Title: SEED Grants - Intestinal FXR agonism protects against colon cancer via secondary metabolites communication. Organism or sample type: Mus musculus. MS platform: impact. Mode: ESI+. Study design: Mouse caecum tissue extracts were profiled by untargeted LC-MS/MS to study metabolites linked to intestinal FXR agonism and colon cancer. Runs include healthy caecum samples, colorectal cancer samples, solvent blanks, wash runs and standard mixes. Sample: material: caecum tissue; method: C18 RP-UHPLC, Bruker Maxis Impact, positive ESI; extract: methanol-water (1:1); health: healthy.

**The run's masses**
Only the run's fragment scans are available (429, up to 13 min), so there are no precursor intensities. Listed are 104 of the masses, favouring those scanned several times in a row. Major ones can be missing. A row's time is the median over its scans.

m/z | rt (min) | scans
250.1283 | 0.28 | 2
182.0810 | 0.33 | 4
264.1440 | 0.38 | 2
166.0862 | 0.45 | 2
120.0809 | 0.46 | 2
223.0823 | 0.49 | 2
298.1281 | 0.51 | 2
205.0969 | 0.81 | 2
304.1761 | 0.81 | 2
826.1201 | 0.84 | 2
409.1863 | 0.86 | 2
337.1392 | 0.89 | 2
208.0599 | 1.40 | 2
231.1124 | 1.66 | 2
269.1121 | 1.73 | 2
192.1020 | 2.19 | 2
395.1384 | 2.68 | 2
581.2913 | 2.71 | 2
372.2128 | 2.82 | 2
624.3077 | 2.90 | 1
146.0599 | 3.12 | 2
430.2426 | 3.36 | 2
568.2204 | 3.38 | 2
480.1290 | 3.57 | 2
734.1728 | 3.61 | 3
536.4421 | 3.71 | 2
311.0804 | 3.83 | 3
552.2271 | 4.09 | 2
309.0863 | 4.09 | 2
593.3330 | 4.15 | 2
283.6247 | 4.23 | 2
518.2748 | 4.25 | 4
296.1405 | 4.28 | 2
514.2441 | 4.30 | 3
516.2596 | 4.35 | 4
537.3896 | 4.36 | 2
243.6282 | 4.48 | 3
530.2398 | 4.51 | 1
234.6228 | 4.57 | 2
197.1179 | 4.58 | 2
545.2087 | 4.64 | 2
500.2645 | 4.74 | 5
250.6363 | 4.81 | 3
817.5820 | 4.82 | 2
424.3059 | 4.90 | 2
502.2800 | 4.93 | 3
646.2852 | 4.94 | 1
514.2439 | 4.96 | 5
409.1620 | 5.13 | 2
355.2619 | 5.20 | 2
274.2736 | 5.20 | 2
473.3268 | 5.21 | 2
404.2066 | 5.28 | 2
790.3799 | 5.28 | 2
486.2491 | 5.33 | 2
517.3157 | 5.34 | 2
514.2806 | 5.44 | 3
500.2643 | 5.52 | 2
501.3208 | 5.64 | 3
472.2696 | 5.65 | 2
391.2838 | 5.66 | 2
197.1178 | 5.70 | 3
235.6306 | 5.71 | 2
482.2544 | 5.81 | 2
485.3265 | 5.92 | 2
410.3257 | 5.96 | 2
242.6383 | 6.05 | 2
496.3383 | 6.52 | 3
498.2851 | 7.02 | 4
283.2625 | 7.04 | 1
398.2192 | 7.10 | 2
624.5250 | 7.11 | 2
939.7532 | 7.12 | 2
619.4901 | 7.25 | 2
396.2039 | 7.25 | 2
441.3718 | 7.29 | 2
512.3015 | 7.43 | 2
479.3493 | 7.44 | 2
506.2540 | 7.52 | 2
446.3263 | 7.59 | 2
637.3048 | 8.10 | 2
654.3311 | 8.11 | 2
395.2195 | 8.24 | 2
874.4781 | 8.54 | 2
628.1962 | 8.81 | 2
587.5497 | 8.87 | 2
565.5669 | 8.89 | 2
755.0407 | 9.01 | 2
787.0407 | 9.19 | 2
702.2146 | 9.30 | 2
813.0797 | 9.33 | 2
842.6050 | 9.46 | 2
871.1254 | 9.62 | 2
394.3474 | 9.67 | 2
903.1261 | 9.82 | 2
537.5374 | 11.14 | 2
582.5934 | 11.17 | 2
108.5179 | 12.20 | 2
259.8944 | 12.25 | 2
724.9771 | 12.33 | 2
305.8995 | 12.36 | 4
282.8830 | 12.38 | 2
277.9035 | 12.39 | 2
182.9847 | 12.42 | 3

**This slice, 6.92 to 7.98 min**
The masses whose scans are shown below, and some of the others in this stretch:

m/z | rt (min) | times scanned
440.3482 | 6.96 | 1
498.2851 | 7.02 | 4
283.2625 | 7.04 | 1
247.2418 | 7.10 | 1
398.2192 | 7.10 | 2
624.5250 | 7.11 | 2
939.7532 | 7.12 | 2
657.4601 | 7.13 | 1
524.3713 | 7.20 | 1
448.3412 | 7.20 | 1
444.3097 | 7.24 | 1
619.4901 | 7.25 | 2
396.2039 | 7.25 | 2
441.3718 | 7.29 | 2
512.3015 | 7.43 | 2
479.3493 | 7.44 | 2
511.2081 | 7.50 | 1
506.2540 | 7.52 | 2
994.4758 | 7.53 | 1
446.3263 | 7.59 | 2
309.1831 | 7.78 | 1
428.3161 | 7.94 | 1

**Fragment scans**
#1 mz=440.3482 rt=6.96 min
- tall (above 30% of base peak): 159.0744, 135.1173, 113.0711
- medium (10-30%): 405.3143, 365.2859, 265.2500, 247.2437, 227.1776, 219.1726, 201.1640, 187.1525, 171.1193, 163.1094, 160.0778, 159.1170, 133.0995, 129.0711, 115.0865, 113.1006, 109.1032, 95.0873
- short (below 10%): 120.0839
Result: Likely formula C24H45N3O4 ([M+H]+, ion C24H46N3O4+).

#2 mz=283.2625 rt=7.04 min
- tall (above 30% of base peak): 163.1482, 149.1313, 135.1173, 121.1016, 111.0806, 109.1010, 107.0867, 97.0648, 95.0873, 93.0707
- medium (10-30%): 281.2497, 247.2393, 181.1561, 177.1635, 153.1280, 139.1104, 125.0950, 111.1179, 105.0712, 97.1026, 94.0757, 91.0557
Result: Ion formula C18H35O2+; adduct and structure open. Another ion of the same compound would help confirm this.

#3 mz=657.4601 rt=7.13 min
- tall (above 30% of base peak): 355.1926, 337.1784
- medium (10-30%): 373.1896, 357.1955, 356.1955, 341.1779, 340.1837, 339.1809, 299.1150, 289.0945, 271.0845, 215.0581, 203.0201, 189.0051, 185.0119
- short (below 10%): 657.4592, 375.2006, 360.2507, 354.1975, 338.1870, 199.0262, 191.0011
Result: Formula candidates: C35H66N2O7P+, score 0.13. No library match.

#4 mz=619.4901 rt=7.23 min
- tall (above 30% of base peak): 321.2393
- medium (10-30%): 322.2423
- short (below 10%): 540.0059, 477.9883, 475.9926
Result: Tentative composition C36H68NaO6+.
Annotated peaks: 321.2393: C18H34NaO3+

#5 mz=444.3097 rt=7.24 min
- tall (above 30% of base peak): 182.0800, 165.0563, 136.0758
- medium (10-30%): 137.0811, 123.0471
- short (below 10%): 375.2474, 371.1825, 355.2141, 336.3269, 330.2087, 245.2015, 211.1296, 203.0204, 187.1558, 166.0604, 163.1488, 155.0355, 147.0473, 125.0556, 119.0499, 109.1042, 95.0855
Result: Tentatively the lipid FA 18:2 amide of tyrosine (C27H41NO4, [M+H]+). A better scan would help confirm this.
Annotated peaks: 95.0855: C7H11+; 119.0499: C8H7O+; 136.0758: C8H10NO+; 163.1488: C12H19+; 165.0563: C12H7N+•

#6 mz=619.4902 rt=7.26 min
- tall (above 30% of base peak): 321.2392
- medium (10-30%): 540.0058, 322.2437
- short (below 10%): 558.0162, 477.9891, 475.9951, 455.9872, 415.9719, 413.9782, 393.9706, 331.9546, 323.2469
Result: Ion formula C36H68NaO6+; adduct and structure open.
Annotated peaks: 321.2392: C18H34NaO3+

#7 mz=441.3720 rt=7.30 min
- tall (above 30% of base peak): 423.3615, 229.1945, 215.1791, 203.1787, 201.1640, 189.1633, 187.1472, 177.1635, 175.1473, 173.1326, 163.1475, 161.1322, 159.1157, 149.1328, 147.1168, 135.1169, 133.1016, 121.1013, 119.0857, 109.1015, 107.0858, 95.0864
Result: Soyaspongenol C, C30H48O2, [M+H]+, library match (level 2). SMILES C1(C)(CO)C(O)CCC2(C)C1CCC1(C)C2CC=C2C3CC(C)(C)C=CC3(C)CCC21C Isomers are not excluded. Belongs to Lipids and lipid-like molecules / Prenol lipids.
Annotated peaks: 95.0864: C7H11+; 107.0858: C8H11+; 109.1015: C8H13+; 119.0857: C9H11+; 121.1013: C9H13+; 133.1016: C10H13+; 135.1169: C10H15+; 147.1168: C11H15+; 149.1328: C11H17+; 159.1157: C12H15+; 161.1322: C12H17+; 163.1475: C12H19+; 173.1326: C13H17+; 175.1473: C13H19+; 177.1635: C13H21+; 187.1472: C14H19+; 189.1633: C14H21+; 201.1640: C15H21+; 203.1787: C15H23+; 215.1791: C16H23+; 229.1945: C17H25+; 423.3615: C30H47O+ loss of H2O

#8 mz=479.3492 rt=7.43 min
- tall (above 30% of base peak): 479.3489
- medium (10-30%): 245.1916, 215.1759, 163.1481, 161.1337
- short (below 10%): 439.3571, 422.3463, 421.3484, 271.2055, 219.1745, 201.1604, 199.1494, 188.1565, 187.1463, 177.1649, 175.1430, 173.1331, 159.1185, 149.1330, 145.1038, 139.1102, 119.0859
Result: Tentative composition C30H48NaO3+.
Annotated peaks: 119.0859: C9H11+; 139.1102: C7H16NaO+; 149.1330: C11H17+; 163.1481: C12H19+; 173.1331: C13H17+; 188.1565: C14H20+•; 219.1745: C15H23O+; 271.2055: C19H27O+; 439.3571: C30H47O2+ loss of HNaO; 479.3489: C30H48NaO3+ precursor

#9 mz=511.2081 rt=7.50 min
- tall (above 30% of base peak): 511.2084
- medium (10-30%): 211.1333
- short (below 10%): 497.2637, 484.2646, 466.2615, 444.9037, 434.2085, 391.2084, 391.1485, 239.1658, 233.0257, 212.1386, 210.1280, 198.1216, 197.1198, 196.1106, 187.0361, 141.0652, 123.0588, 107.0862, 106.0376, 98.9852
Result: Tentative composition C30H32NaO6+. Another ion of the same compound would help confirm this.

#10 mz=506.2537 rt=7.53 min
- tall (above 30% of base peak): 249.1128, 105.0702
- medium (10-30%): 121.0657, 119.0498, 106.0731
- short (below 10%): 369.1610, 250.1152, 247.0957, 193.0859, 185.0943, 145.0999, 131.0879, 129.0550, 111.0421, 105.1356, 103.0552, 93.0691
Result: [M+NH4]+ of C30H32O6; a weak lead is Cc1ccc(C2OCC(C3OC(c4ccc(C)cc4)OC4COC(c5ccc(C)cc5)OC43)O2)cc1 or something close to it.
Candidates for C30H32O6 [M+NH4]+, with the chance of each: Cc1ccc(C2OCC(C3OC(c4ccc(C)cc4)OC4COC(c5ccc(C)cc5)OC43)O2)cc1, p=0.19; something else, p=0.81
Annotated peaks: 105.0702: C8H9+; 119.0498: C8H7O+; 129.0550: C6H9O3+; 249.1128: C14H17O4+

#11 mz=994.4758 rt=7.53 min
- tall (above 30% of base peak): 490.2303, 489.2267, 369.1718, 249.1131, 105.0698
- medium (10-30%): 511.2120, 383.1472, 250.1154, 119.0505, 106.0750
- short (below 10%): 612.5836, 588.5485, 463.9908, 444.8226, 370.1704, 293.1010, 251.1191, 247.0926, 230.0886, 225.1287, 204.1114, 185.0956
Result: Appears at about the same time as scan 10, and the two masses fit one molecule, C30H32O6, as [M+NH4]+ there and [2M+NH4]+ here. That would make the ion C60H68NO12+.
Annotated peaks: 105.0698: C8H9+; 185.0956: C13H13O+; 249.1131: C14H17O4+; 293.1010: C15H17O6+; 369.1718: C25H23NO2+•; 370.1704: C14H28NO10+; 383.1472: C22H23O6+; 489.2267: C30H33O6+; 511.2120: C32H31O6+

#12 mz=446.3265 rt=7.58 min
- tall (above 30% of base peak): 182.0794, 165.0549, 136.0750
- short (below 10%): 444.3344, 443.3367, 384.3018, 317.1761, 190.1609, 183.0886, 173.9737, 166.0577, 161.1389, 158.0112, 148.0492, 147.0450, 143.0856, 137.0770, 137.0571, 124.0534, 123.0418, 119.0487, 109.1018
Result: Ion formula C27H44NO4+; adduct and structure open. Class: Carboxylic acids and derivatives.
Annotated peaks: 119.0487: C8H7O+; 136.0750: C8H10NO+; 165.0549: C9H9O3+

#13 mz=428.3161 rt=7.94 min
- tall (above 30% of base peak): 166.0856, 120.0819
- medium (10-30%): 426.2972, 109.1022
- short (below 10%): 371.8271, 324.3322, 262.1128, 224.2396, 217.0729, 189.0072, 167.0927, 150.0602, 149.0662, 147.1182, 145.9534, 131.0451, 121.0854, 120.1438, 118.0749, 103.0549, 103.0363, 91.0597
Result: Ion formula C27H42NO3+; adduct and structure open.

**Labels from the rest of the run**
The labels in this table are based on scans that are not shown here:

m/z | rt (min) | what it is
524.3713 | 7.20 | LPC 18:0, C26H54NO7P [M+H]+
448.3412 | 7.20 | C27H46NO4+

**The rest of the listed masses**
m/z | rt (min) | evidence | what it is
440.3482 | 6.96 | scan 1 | probably C24H45N3O4 [M+H]+
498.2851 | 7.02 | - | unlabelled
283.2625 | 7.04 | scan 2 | probably C18H35O2+
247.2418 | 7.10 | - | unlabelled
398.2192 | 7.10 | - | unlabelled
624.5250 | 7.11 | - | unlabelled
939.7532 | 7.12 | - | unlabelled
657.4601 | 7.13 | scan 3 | unlabelled
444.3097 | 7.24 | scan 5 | tentatively FA 18:2 amide of tyrosine, C27H41NO4 [M+H]+
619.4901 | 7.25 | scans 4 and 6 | tentatively C36H68NaO6+
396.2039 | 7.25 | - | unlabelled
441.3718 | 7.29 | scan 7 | putatively Soyaspongenol C, C30H48O2 [M+H]+
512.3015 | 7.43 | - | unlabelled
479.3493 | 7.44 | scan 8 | tentatively C30H48NaO3+
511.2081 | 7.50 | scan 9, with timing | probably [M+Na]+ of the molecule that gives 506.2540 (C30H32O6), usually a lab contaminant
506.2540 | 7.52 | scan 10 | tentatively Cc1ccc(C2OCC(C3OC(c4ccc(C)cc4)OC4COC(c5ccc(C)cc5)OC43)O2)cc1 or an isomer, C30H32O6 [M+NH4]+, usually a lab contaminant
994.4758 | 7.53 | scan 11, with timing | probably [2M+NH4]+ of the molecule that gives 506.2540 (C30H32O6), usually a lab contaminant
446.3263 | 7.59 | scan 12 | C27H44NO4+
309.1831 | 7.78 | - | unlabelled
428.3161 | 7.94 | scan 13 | probably C27H42NO3+

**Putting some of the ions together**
- At 7.52 min, 3 masses probably come from one molecule, tentatively Cc1ccc(C2OCC(C3OC(c4ccc(C)cc4)OC4COC(c5ccc(C)cc5)OC43)O2)cc1 or an isomer (C30H32O6), usually a lab contaminant: 506.2540 [M+NH4]+, 511.2081 [M+Na]+ and 994.4758 [2M+NH4]+.